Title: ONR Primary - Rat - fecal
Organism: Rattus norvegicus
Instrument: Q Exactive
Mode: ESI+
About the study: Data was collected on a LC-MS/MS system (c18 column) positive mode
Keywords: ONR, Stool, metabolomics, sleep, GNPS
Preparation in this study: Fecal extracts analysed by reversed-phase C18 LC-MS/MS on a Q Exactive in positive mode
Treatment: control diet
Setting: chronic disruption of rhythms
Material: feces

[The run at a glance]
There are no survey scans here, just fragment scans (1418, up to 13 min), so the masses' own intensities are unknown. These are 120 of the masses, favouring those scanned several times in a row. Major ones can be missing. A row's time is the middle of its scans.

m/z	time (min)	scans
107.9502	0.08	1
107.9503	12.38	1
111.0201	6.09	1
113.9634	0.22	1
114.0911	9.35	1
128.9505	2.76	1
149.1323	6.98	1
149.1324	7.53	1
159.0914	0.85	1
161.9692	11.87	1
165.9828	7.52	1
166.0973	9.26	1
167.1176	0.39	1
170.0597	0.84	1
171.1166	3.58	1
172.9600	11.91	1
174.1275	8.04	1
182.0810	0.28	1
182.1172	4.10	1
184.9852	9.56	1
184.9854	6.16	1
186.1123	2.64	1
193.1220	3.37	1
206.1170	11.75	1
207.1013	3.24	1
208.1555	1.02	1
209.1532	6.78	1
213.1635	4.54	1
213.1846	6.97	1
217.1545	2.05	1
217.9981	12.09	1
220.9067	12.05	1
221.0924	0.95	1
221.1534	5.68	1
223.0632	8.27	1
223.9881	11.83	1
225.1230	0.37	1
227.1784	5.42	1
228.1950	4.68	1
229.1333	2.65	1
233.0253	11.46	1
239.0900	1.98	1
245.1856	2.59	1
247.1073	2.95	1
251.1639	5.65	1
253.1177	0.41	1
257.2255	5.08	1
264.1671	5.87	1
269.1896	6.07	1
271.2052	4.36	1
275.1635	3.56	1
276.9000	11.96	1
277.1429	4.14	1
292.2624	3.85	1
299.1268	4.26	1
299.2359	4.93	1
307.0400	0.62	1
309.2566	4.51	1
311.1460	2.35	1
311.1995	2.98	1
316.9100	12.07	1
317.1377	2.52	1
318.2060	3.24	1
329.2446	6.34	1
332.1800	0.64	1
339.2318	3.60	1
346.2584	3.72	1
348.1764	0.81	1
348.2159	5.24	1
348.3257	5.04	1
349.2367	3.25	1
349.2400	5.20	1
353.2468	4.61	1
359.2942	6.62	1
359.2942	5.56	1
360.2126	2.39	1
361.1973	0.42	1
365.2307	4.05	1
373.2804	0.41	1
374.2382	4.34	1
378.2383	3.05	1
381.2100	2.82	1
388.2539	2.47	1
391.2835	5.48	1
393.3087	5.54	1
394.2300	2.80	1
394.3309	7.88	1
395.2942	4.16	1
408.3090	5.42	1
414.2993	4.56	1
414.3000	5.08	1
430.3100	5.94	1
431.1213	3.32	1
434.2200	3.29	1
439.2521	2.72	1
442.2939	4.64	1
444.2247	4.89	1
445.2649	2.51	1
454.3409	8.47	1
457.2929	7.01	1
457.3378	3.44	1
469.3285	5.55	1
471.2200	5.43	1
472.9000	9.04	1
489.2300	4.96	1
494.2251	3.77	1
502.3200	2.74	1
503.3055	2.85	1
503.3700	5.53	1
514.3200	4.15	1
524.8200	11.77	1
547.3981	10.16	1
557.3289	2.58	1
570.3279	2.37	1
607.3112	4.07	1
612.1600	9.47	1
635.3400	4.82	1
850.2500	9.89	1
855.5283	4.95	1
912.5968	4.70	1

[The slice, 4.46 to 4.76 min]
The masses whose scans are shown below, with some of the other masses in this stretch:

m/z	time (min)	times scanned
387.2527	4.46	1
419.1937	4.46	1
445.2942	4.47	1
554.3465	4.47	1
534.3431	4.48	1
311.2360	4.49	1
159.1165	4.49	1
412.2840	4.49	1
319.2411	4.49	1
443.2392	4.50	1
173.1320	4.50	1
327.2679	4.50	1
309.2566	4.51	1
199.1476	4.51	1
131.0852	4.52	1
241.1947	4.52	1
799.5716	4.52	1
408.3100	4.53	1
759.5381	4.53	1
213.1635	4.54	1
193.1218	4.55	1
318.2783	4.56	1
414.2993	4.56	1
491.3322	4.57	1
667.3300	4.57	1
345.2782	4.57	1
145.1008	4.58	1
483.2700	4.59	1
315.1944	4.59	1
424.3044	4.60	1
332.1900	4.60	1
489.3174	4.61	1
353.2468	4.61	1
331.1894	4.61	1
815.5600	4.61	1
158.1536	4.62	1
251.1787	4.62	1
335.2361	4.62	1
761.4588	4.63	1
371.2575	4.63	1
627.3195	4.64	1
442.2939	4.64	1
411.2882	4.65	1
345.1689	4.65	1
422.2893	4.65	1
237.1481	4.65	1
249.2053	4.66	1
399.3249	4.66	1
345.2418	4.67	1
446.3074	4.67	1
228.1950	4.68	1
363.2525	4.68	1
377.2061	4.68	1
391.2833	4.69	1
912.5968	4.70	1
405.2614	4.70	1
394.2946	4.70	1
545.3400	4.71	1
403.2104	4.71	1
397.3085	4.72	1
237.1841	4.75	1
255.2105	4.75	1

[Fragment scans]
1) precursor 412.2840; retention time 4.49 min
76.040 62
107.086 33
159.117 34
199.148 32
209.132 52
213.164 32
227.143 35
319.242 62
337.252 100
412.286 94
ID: Composition C26H38NO3+; not identified further. Class: Steroids and steroid derivatives.
Peaks:
  m/z 76.040 C2H6NO2+
  m/z 107.086 C8H11+
  m/z 159.117 C12H15+
  m/z 199.148 C15H19+
  m/z 209.132 C16H17+
  m/z 213.164 C16H21+
  m/z 227.143 C16H19O+
  m/z 319.242 C24H31+ (loss of C2H7NO3)
  m/z 337.252 C24H33O+ (loss of C2H5NO2)
  m/z 412.286 precursor

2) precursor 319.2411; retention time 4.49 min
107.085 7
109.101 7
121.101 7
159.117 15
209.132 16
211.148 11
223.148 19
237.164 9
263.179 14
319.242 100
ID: Best ion formula, uncertain: C24H31+.
Peaks:
  m/z 107.085 C8H11+
  m/z 109.101 C8H13+
  m/z 121.101 C9H13+
  m/z 159.117 C12H15+
  m/z 209.132 C16H17+
  m/z 211.148 C16H19+
  m/z 223.148 C17H19+ (loss of C7H12)
  m/z 237.164 C18H21+ (loss of C6H10)
  m/z 263.179 C20H23+ (loss of C4H8)
  m/z 319.242 precursor

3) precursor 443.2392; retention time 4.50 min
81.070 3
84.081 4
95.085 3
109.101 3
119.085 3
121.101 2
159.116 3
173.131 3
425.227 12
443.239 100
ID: Fragments with one fitting formula: 159.116 C12H15+, 121.101 C9H13+, 119.085 C9H11+, 109.101 C8H13+, 95.085 C7H11+, 84.081 C5H10N+, 81.070 C6H9+. Often a marker: 84.081 (lysine or pipecolate immonium); isomers are possible. Formula candidates: C21H35N2O8+ 0.32. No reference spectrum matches.

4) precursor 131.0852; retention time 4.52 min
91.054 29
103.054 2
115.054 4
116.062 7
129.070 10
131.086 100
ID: Composition C10H11+; not identified further.
Peaks:
  m/z 91.054 C7H7+ (loss of C3H4)
  m/z 103.054 C8H7+ (loss of C2H4)
  m/z 115.054 C9H7+ (loss of CH4)
  m/z 116.062 C9H8+•
  m/z 131.086 precursor

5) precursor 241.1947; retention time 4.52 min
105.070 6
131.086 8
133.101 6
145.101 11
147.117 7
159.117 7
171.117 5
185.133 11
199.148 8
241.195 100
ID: C18H25+; most likely C18H28O2 as [M+H-2H2O]+. No structure assigned.
Candidates, with the chance of each:
  19 norandrosterone, CC12CCC3C4CCC(O)CC4CCC3C1CCC2=O as [M+H-2H2O]+: 0.26
  CC1=C2CCC3C4=C(CCC3C2CC1)CC(O)CC4 as [M+H-H2O]+: 0.08
  CC12CCC3C4=C(CCCC4)CCC3C1CCC2=O as [M+H-H2O]+: 0.03
  none of these: 0.63
Peaks:
  m/z 105.070 C8H9+
  m/z 131.086 C10H11+
  m/z 133.101 C10H13+
  m/z 145.101 C11H13+ (loss of C7H12)
  m/z 147.117 C11H15+ (loss of C7H10)
  m/z 159.117 C12H15+ (loss of C6H10)
  m/z 171.117 C13H15+ (loss of C5H10)
  m/z 185.133 C14H17+ (loss of C4H8)
  m/z 199.148 C15H19+ (loss of C3H6)
  m/z 241.195 precursor

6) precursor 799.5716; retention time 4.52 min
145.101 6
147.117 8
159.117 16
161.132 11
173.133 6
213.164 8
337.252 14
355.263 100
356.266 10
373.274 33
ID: Best ion formula, uncertain: C48H79O9+. This ion alone may not settle the call.
Peaks:
  m/z 145.101 C11H13+
  m/z 147.117 C11H15+
  m/z 159.117 C12H15+
  m/z 161.132 C12H17+
  m/z 173.133 C13H17+
  m/z 213.164 C16H21+
  m/z 337.252 C24H33O+
  m/z 355.263 C24H35O2+
  m/z 373.274 C24H37O3+

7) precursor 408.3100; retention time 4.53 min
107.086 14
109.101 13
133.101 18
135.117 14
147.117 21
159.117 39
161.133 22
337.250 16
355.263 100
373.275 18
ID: C24H42NO4+; most likely C24H38O4 as [M+NH4]+. No structure assigned. Class: Steroids and steroid derivatives.
Candidates for C24H38O4 [M+NH4]+, with the chance of each:
  Apocholic acid, CC(CCC(=O)O)C1CCC2=C3CCC4CC(O)CCC4(C)C3CC(O)C21C: 0.27
  7alpha-hydroxy-3-oxo-5beta-cholan-24-oate, CC(CCC(=O)O)C1CCC2C3C(O)CC4CC(=O)CCC4(C)C3CCC12C: 0.16
  none of these: 0.57
Peaks:
  m/z 107.086 C8H11+
  m/z 109.101 C8H13+
  m/z 133.101 C10H13+
  m/z 135.117 C10H15+
  m/z 147.117 C11H15+
  m/z 159.117 C12H15+
  m/z 161.133 C12H17+
  m/z 355.263 C24H35O2+ (loss of 2 H2O + NH3)
  m/z 373.275 C24H37O3+ (loss of H2O + NH3)

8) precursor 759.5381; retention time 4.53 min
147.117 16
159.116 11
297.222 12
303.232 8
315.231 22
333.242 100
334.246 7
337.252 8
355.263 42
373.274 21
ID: Fragments with one fitting formula: 159.116 C12H15+, 147.117 C11H15+. No confident formula. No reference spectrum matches.

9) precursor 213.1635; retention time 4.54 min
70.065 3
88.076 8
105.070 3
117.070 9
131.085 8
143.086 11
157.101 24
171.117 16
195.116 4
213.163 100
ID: Mass differences fit C3H6 to 171.117, C4H8 to 157.101. Fragments with one fitting formula: 171.117 C13H15+, 157.101 C12H13+, 143.086 C11H11+, 131.085 C10H11+, 117.070 C9H9+, 105.070 C8H9+. No confident formula. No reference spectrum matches.

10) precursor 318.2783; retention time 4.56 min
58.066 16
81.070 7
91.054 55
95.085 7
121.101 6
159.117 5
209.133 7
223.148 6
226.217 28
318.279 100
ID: C21H36NO+; most likely C21H36NO as [M]+. No structure assigned. This scan alone may not settle the call.
Candidates for C21H36NO [M]+, with the chance of each:
  CC(=O)CCCCCCCCCC[N+](C)(C)Cc1ccccc1 (in silico): 0.21
  none of these: 0.79
Peaks:
  m/z 58.066 C3H8N+
  m/z 81.070 C6H9+
  m/z 91.054 C7H7+
  m/z 95.085 C7H11+
  m/z 121.101 C9H13+
  m/z 159.117 C12H15+
  m/z 226.217 C14H28NO+ (loss of C7H8)
  m/z 318.279 precursor

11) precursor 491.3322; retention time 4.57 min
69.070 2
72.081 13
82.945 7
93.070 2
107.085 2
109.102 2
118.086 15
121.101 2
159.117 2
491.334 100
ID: Fragments with one fitting formula: 159.117 C12H15+, 121.101 C9H13+, 118.086 C5H12NO2+, 109.102 C8H13+, 107.085 C8H11+, 93.070 C7H9+, 72.081 C4H10N+, 69.070 C5H9+. No confident formula. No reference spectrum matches.

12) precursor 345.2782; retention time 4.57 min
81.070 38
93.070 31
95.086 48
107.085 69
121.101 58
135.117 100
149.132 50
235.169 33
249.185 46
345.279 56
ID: Composition C23H37O2+; not identified further. Class: Steroids and steroid derivatives.
Candidates, with the chance of each:
  CC(CCC(=O)O)C1CCC2C1CCC1C2CCC2CC(O)CCC21C as [M+H-H2O]+: 0.13
  CC(CCC(=O)O)C1CCC2C3CCC4CC(O)CCC4C3CCC12C as [M+H-H2O]+: 0.09
  Cardanolide, CC12CCCCC1CCC1C2CCC2(C)C(C3COC(=O)C3)CCC12 as [M+H]+: 0.03
  none of these: 0.75
Peaks:
  m/z 81.070 C6H9+
  m/z 93.070 C7H9+
  m/z 95.086 C7H11+
  m/z 107.085 C8H11+
  m/z 121.101 C9H13+
  m/z 135.117 C10H15+
  m/z 149.132 C11H17+
  m/z 235.169 C15H23O2+
  m/z 249.185 C16H25O2+ (loss of C7H12)
  m/z 345.279 precursor

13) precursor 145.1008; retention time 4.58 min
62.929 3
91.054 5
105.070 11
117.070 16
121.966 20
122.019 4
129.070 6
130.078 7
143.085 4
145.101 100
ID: Composition C11H13+; not identified further.
Peaks:
  m/z 91.054 C7H7+ (loss of C4H6)
  m/z 105.070 C8H9+ (loss of C3H4)
  m/z 117.070 C9H9+ (loss of C2H4)
  m/z 129.070 C10H9+ (loss of CH4)
  m/z 130.078 C10H10+•
  m/z 145.101 precursor

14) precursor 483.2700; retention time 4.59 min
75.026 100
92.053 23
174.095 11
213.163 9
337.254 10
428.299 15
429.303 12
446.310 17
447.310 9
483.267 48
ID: No confident formula. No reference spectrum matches.

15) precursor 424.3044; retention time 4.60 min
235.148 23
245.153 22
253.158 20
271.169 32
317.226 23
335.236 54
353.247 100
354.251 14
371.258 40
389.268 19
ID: Tentatively 7-Ketodeoxycholic acid, CC(CCC(=O)O)C1CCC2C3C(=O)CC4CC(O)CCC4(C)C3CC(O)C12C (C24H38O5, [M+NH4]+). Class: Steroids and steroid derivatives.
Candidates for C24H38O5 [M+NH4]+, with the chance of each:
  7-Ketodeoxycholic acid, CC(CCC(=O)O)C1CCC2C3C(=O)CC4CC(O)CCC4(C)C3CC(O)C12C: 0.67
  none of these: 0.33
Peaks:
  m/z 335.236 C24H31O+
  m/z 353.247 C24H33O2+
  m/z 371.258 C24H35O3+ (loss of 2 H2O + NH3)
  m/z 389.268 C24H37O4+ (loss of H2O + NH3)

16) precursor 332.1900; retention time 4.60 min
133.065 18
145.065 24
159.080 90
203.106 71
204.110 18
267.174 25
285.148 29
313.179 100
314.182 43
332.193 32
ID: Reads as calcium adduct ion (CaC18H30NO2+).

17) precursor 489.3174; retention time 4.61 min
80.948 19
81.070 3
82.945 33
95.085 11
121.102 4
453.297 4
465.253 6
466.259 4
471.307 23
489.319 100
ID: Best ion formula, uncertain: C27H46NaO6+.

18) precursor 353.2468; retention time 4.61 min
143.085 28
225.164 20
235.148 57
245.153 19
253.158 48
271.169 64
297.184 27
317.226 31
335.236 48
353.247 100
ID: Composition C24H33O2+; not identified further. Class: Steroids and steroid derivatives.
Peaks:
  m/z 143.085 C11H11+
  m/z 225.164 C17H21+
  m/z 235.148 C18H19+
  m/z 245.153 C16H21O2+
  m/z 253.158 C18H21O+
  m/z 271.169 C18H23O2+ (loss of C6H10)
  m/z 297.184 C20H25O2+ (loss of C4H8)
  m/z 317.226 C24H29+ (loss of 2 H2O)
  m/z 335.236 C24H31O+ (loss of H2O)
  m/z 353.247 precursor

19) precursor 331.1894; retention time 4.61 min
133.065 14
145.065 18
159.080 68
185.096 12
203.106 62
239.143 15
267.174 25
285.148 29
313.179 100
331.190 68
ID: Composition C20H27O4+; not identified further. Class: Prenol lipids.
Peaks:
  m/z 133.065 C9H9O+
  m/z 145.065 C10H9O+
  m/z 159.080 C11H11O+
  m/z 185.096 C13H13O+
  m/z 203.106 C13H15O2+
  m/z 239.143 C17H19O+ (loss of C3H8O3)
  m/z 267.174 C19H23O+ (loss of CH2O2 + H2O)
  m/z 285.148 C18H21O3+ (loss of C2H6O)
  m/z 313.179 C20H25O3+ (loss of H2O)
  m/z 331.190 precursor

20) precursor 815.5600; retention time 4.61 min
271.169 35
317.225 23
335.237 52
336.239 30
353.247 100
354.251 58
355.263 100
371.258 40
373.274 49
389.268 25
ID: Best ion formula, uncertain: C48H77O10+. What was isolated is the M+2 isotope of that ion.

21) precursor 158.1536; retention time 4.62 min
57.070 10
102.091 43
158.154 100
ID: C9H20NO+; most likely C9H19NO as [M+H]+. No structure assigned.
Peaks:
  m/z 57.070 C4H9+
  m/z 102.091 C5H12NO+ (loss of C4H8)
  m/z 158.154 precursor

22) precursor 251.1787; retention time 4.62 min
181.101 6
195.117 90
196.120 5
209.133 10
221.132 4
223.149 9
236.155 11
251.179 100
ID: Composition C19H23+; not identified further.
Peaks:
  m/z 181.101 C14H13+ (loss of C5H10)
  m/z 195.117 C15H15+ (loss of C4H8)
  m/z 209.133 C16H17+ (loss of C3H6)
  m/z 221.132 C17H17+ (loss of C2H6)
  m/z 223.149 C17H19+ (loss of C2H4)
  m/z 236.155 C18H20+•
  m/z 251.179 precursor

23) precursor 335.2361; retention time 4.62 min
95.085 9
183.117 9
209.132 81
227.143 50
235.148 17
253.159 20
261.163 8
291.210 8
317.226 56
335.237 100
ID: Best ion formula, uncertain: C24H31O+. Possibly formed in the source.
Peaks:
  m/z 95.085 C7H11+
  m/z 183.117 C14H15+
  m/z 209.132 C16H17+
  m/z 227.143 C16H19O+
  m/z 235.148 C18H19+
  m/z 253.159 C18H21O+ (loss of C6H10)
  m/z 261.163 C20H21+ (loss of C4H10O)
  m/z 291.210 C22H27+ (loss of C2H4O)
  m/z 317.226 C24H29+ (loss of H2O)
  m/z 335.237 precursor

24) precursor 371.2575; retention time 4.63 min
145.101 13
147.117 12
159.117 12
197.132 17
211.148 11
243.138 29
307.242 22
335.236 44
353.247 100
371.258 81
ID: Comes out with scan 15, and the two masses fit one molecule, C24H38O5, as [M+NH4]+ there and [M+H-2H2O]+ here. The ion is then C24H35O3+.
Peaks:
  m/z 145.101 C11H13+
  m/z 147.117 C11H15+
  m/z 159.117 C12H15+
  m/z 197.132 C15H17+
  m/z 211.148 C16H19+
  m/z 243.138 C16H19O2+
  m/z 307.242 C23H31+ (loss of CH2O2 + H2O)
  m/z 335.236 C24H31O+ (loss of 2 H2O)
  m/z 353.247 C24H33O2+ (loss of H2O)
  m/z 371.258 precursor

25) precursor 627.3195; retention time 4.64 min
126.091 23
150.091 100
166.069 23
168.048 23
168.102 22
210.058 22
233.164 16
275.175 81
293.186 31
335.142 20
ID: Best ion formula, uncertain: C33H47N4O6S+.
Peaks:
  m/z 126.091 C7H12NO+
  m/z 150.091 C9H12NO+
  m/z 166.069 C9H12NS+
  m/z 168.048 C8H10NOS+
  m/z 168.102 C9H14NO2+
  m/z 210.058 C10H12NO2S+
  m/z 233.164 C14H21N2O+
  m/z 275.175 C16H23N2O2+
  m/z 293.186 C16H25N2O3+

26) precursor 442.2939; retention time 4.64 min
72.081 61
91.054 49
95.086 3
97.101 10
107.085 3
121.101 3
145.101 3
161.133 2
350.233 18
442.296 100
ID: Best ion formula, uncertain: C27H40NO4+.
Candidates for C27H40NO4 [M]+, with the chance of each:
  CC(C)(CC(C)(C)c1ccc(OCCOCC[N+](C)(C)Cc2ccccc2)cc1)C(=O)O (in silico): 0.12
  none of these: 0.88
Peaks:
  m/z 72.081 C4H10N+
  m/z 91.054 C7H7+
  m/z 95.086 C7H11+
  m/z 97.101 C7H13+
  m/z 107.085 C8H11+
  m/z 121.101 C9H13+
  m/z 145.101 C11H13+
  m/z 350.233 C20H32NO4+ (loss of C7H8)
  m/z 442.296 precursor

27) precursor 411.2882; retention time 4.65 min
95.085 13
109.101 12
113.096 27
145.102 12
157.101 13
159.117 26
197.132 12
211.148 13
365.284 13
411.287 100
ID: Composition C27H39O3+; not identified further. Class: Steroids and steroid derivatives.
Peaks:
  m/z 95.085 C7H11+
  m/z 109.101 C8H13+
  m/z 113.096 C7H13O+
  m/z 145.102 C11H13+
  m/z 157.101 C12H13+
  m/z 159.117 C12H15+
  m/z 197.132 C15H17+
  m/z 211.148 C16H19+
  m/z 365.284 C26H37O+ (loss of CH2O2)
  m/z 411.287 precursor

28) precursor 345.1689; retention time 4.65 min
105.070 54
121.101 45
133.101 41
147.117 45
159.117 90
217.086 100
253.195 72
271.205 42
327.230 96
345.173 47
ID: C20H25O5+; most likely C20H24O5 as [M+H]+. No structure assigned.
Peaks:
  m/z 105.070 C8H9+
  m/z 121.101 C9H13+
  m/z 133.101 C10H13+
  m/z 147.117 C11H15+
  m/z 159.117 C12H15+
  m/z 217.086 C13H13O3+
  m/z 345.173 precursor

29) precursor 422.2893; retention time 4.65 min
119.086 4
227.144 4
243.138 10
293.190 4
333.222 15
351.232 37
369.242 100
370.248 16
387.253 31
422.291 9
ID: Tentatively 3a-7,12-diketo-cholanic-acid, CC(CCC(=O)O)C1CCC2C3C(=O)CC4CC(O)CCC4(C)C3CC(=O)C12C or a related isomer (C24H36O5, [M+NH4]+). Class: Steroids and steroid derivatives.
Candidates for C24H36O5 [M+NH4]+, with the chance of each:
  3a-7,12-diketo-cholanic-acid, CC(CCC(=O)O)C1CCC2C3C(=O)CC4CC(O)CCC4(C)C3CC(=O)C12C: 0.45
  none of these: 0.55
Peaks:
  m/z 119.086 C9H11+
  m/z 227.144 C16H19O+
  m/z 293.190 C21H25O+
  m/z 333.222 C24H29O+
  m/z 351.232 C24H31O2+
  m/z 369.242 C24H33O3+ (loss of 2 H2O + NH3)
  m/z 387.253 C24H35O4+ (loss of H2O + NH3)
  m/z 422.291 precursor

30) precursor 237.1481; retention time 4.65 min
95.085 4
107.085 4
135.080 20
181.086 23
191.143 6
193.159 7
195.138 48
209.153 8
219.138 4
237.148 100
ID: Composition C14H21O3+; not identified further.
Peaks:
  m/z 95.085 C7H11+
  m/z 107.085 C8H11+
  m/z 135.080 C9H11O+
  m/z 181.086 C10H13O3+ (loss of C4H8)
  m/z 191.143 C13H19O+ (loss of CH2O2)
  m/z 193.159 C13H21O+ (loss of CO2)
  m/z 195.138 C12H19O2+ (loss of C2H2O)
  m/z 209.153 C13H21O2+ (loss of CO)
  m/z 219.138 C14H19O2+ (loss of H2O)
  m/z 237.148 precursor

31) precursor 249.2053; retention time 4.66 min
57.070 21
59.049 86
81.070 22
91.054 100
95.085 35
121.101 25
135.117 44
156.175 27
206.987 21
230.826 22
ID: C13H29O4+; most likely C13H28O4 as [M+H]+. No structure assigned. Class: Organooxygen compounds. This scan alone may not settle the call.
Candidates for C13H28O4 [M+H]+, with the chance of each:
  Tri(propylene glycol) butyl ether, CCCCOCC(C)OCC(C)OCC(C)O: 0.10
  2-[2-(2-butoxypropoxy)propoxy]propan-1-ol, CCCCOC(C)COC(C)COC(C)CO: 0.03
  3-[3-(3-butoxypropoxy)propoxy]propan-1-ol, CCCCOCCCOCCCOCCCO: 0.03
  none of these: 0.84
Peaks:
  m/z 57.070 C4H9+
  m/z 59.049 C3H7O+
  m/z 81.070 C6H9+
  m/z 91.054 C7H7+
  m/z 95.085 C7H11+
  m/z 121.101 C9H13+
  m/z 135.117 C10H15+

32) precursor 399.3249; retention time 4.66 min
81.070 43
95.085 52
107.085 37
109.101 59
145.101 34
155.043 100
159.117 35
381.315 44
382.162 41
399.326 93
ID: Composition C27H43O2+; not identified further.
Candidates, with the chance of each:
  CC(C=O)=CCCC(C)C1CCC2C3CC=C4CC(O)CCC4(C)C3CCC12C as [M+H]+: 0.06
  24-keto-25dehydrocholesterol, C=C(C)C(=O)CCC(C)C1CCC2C3CC=C4CC(O)CCC4(C)C3CCC12C as [M+H]+: 0.05
  CC(=O)CCCC=C(C)C1CCC2C3CC=C4CC(O)CCC4(C)C3CCC12C as [M+H]+: 0.04
  Secalciferol, C=C1CCC(O)CC1=CC=C1CCCC2(C)C1CCC2C(C)CCC(O)C(C)(C)O as [M+H-H2O]+: 0.04
  Abscisterol F, C=C(CC=CC1CCC2C3=CCC4CC(O)CCC4(CO)C3CCC12C)C(C)C as [M+H]+: 0.03
  none of these: 0.78
Peaks:
  m/z 81.070 C6H9+
  m/z 95.085 C7H11+
  m/z 107.085 C8H11+
  m/z 109.101 C8H13+
  m/z 145.101 C11H13+
  m/z 159.117 C12H15+
  m/z 381.315 C27H41O+ (loss of H2O)
  m/z 399.326 precursor

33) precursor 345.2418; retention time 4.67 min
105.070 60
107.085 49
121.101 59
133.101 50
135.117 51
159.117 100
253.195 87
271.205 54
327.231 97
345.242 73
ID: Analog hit: Deoxycholic acid | CC(CCC(=O)O)C1CCC2C3CCC4CC(O)CCC4(C)C3CC(O)C12C | [M+H-H2O]+ | delta -30.0470 | -C2H6. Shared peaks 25, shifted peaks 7. Ion formula C22H33O3+. The link is tentative.
Peaks:
  m/z 105.070 C8H9+
  m/z 107.085 C8H11+
  m/z 121.101 C9H13+
  m/z 133.101 C10H13+
  m/z 135.117 C10H15+
  m/z 159.117 C12H15+
  m/z 327.231 C22H31O2+ (loss of H2O)
  m/z 345.242 precursor

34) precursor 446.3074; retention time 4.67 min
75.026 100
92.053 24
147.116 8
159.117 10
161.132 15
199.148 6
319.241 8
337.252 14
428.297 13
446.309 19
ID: Level 3: related to the [M+H-2H2O]+ ion of Met-bMCA, CSCCC(NC(=O)CCC(C)C1CCC2C3C(O)C(O)C4CC(O)CCC4(C)C3CCC12C)C(=O)O, with -C2H2O2 (-58.0055 Da). (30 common, 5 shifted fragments) That gives C27H44NO2S+. The link is tentative.
Peaks:
  m/z 75.026 C3H7S+
  m/z 92.053 C3H10NS+
  m/z 147.116 C11H15+
  m/z 159.117 C12H15+
  m/z 161.132 C12H17+
  m/z 199.148 C15H19+
  m/z 319.241 C24H31+
  m/z 337.252 C24H33O+
  m/z 428.297 C27H42NOS+ (loss of H2O)
  m/z 446.309 precursor

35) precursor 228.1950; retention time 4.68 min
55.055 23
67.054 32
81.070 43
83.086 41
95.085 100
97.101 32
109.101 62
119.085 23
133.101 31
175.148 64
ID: Composition C13H26NO2+; not identified further. Class: Fatty Acyls.
Peaks:
  m/z 55.055 C4H7+
  m/z 67.054 C5H7+
  m/z 81.070 C6H9+
  m/z 83.086 C6H11+
  m/z 95.085 C7H11+
  m/z 97.101 C7H13+
  m/z 109.101 C8H13+
  m/z 119.085 C9H11+
  m/z 133.101 C10H13+
  m/z 175.148 C13H19+ (loss of 2 H2O + NH3)

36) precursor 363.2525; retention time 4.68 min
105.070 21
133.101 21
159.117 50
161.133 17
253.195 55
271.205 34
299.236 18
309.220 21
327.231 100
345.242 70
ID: Level 3: related to the [M+H-H2O]+ ion of aphidicolin, CC1(CO)C(O)CCC2(C)C1CCC1CC3CC12CCC3(O)CO, with +C2H2O (+42.0106 Da). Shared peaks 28, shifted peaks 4. Ion formula C22H35O4+. The link is tentative.
Peaks:
  m/z 105.070 C8H9+
  m/z 133.101 C10H13+
  m/z 159.117 C12H15+
  m/z 161.133 C12H17+
  m/z 299.236 C21H31O+ (loss of CH2O2 + H2O)
  m/z 309.220 C22H29O+ (loss of 3 H2O)
  m/z 327.231 C22H31O2+ (loss of 2 H2O)
  m/z 345.242 C22H33O3+ (loss of H2O)

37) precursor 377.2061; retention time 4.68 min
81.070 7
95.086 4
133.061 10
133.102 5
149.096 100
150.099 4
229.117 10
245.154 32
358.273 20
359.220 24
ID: Fragments with one fitting formula: 149.096 C10H13O+, 81.070 C6H9+. Formula candidates: C20H29N2O5+ 0.29. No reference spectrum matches.

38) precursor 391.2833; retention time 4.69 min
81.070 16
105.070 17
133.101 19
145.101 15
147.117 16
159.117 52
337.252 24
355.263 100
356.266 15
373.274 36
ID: C24H39O4+; most likely C24H38O4 as [M+H]+. No structure assigned. Class: Steroids and steroid derivatives.
Candidates for C24H38O4 [M+H]+, with the chance of each:
  CC(CCC(=O)O)C1CCC2C3CC(=O)C4CC(O)CCC4(C)C3CCC12C: 0.09
  3beta,7beta-Dihydroxychol-5-en-24-oic Acid, CC(CCC(=O)O)C1CCC2C3C(O)C=C4CC(O)CCC4(C)C3CCC12C: 0.05
  none of these: 0.86
Peaks:
  m/z 81.070 C6H9+
  m/z 105.070 C8H9+
  m/z 133.101 C10H13+
  m/z 145.101 C11H13+
  m/z 147.117 C11H15+
  m/z 159.117 C12H15+
  m/z 337.252 C24H33O+ (loss of 3 H2O)
  m/z 355.263 C24H35O2+ (loss of 2 H2O)
  m/z 373.274 C24H37O3+ (loss of H2O)

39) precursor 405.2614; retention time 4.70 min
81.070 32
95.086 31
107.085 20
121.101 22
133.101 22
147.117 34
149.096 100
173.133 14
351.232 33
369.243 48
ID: Best ion formula, uncertain: C24H37O5+.
Peaks:
  m/z 81.070 C6H9+
  m/z 95.086 C7H11+
  m/z 107.085 C8H11+
  m/z 121.101 C9H13+
  m/z 133.101 C10H13+
  m/z 147.117 C11H15+
  m/z 149.096 C10H13O+
  m/z 173.133 C13H17+
  m/z 351.232 C24H31O2+ (loss of 3 H2O)
  m/z 369.243 C24H33O3+ (loss of 2 H2O)

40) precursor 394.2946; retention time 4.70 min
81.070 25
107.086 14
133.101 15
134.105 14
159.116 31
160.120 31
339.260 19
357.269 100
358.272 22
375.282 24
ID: Fragments with one fitting formula: 159.116 C12H15+, 133.101 C10H13+, 107.086 C8H11+, 81.070 C6H9+. No confident formula. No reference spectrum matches.

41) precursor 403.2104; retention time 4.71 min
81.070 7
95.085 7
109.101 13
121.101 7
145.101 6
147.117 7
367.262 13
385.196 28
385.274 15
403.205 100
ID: Fragments with one fitting formula: 147.117 C11H15+, 145.101 C11H13+, 121.101 C9H13+, 109.101 C8H13+, 95.085 C7H11+, 81.070 C6H9+. No confident formula. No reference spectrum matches.

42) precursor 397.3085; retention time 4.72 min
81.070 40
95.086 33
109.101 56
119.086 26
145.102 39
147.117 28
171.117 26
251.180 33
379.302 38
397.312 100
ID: Composition C27H41O2+; not identified further. Class: Steroids and steroid derivatives.
Peaks:
  m/z 81.070 C6H9+
  m/z 95.086 C7H11+
  m/z 109.101 C8H13+
  m/z 119.086 C9H11+
  m/z 145.102 C11H13+
  m/z 147.117 C11H15+
  m/z 171.117 C13H15+
  m/z 251.180 C19H23+
  m/z 397.312 precursor

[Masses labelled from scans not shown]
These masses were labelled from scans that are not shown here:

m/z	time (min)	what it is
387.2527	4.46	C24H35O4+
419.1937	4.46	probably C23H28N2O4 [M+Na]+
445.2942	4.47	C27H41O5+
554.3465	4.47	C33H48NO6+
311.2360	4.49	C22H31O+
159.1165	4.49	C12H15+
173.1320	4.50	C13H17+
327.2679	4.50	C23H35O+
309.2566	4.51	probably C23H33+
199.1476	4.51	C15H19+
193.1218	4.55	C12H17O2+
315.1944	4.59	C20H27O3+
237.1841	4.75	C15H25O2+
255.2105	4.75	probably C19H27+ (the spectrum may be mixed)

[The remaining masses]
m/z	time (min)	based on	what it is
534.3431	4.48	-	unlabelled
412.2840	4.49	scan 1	C26H38NO3+
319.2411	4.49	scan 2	tentatively C24H31+
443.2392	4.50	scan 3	unlabelled
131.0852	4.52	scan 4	C10H11+
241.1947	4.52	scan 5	probably C18H28O2 [M+H-2H2O]+
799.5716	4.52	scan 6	tentatively C48H79O9+
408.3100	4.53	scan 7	probably C24H38O4 [M+NH4]+
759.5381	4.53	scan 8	unlabelled
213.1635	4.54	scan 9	unlabelled
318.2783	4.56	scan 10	probably C21H36NO [M]+
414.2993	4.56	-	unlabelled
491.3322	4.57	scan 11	unlabelled
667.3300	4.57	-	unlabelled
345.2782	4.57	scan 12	C23H37O2+
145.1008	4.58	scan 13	C11H13+
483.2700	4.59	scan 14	unlabelled
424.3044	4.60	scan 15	tentatively 7-Ketodeoxycholic acid, C24H38O5 [M+NH4]+
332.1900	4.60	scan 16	probably a calcium adduct ion
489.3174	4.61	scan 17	tentatively C27H46NaO6+
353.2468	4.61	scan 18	C24H33O2+
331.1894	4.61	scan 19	C20H27O4+
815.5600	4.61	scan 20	perhaps an isotope peak of C48H77O10+
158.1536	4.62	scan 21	probably C9H19NO [M+H]+
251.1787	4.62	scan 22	C19H23+
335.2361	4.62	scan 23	tentatively C24H31O+
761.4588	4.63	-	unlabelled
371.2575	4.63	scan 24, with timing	probably [M+H-2H2O]+ of the molecule that gives 424.3044 (tentatively 7-Ketodeoxycholic acid)
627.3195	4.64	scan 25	tentatively C33H47N4O6S+
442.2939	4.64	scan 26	tentatively C27H40NO4+
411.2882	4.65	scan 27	C27H39O3+
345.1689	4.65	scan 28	probably C20H24O5 [M+H]+
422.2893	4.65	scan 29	tentatively 3a-7,12-diketo-cholanic-acid or an isomer, C24H36O5 [M+NH4]+
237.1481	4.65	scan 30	C14H21O3+
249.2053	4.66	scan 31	probably C13H28O4 [M+H]+
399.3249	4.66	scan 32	C27H43O2+
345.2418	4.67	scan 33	C22H33O3+
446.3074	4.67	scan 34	C27H44NO2S+
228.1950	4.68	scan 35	C13H26NO2+
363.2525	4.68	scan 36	C22H35O4+
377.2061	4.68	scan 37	unlabelled
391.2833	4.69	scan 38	probably C24H38O4 [M+H]+
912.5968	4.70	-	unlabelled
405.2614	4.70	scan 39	tentatively C24H37O5+
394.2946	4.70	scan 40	unlabelled
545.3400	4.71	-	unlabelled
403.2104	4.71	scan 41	unlabelled
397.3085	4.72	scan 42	C27H41O2+

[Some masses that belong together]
- At 4.60 min, 2 masses probably come from one molecule, tentatively 7-Ketodeoxycholic acid (C24H38O5): 424.3044 [M+NH4]+ and 371.2575 [M+H-2H2O]+.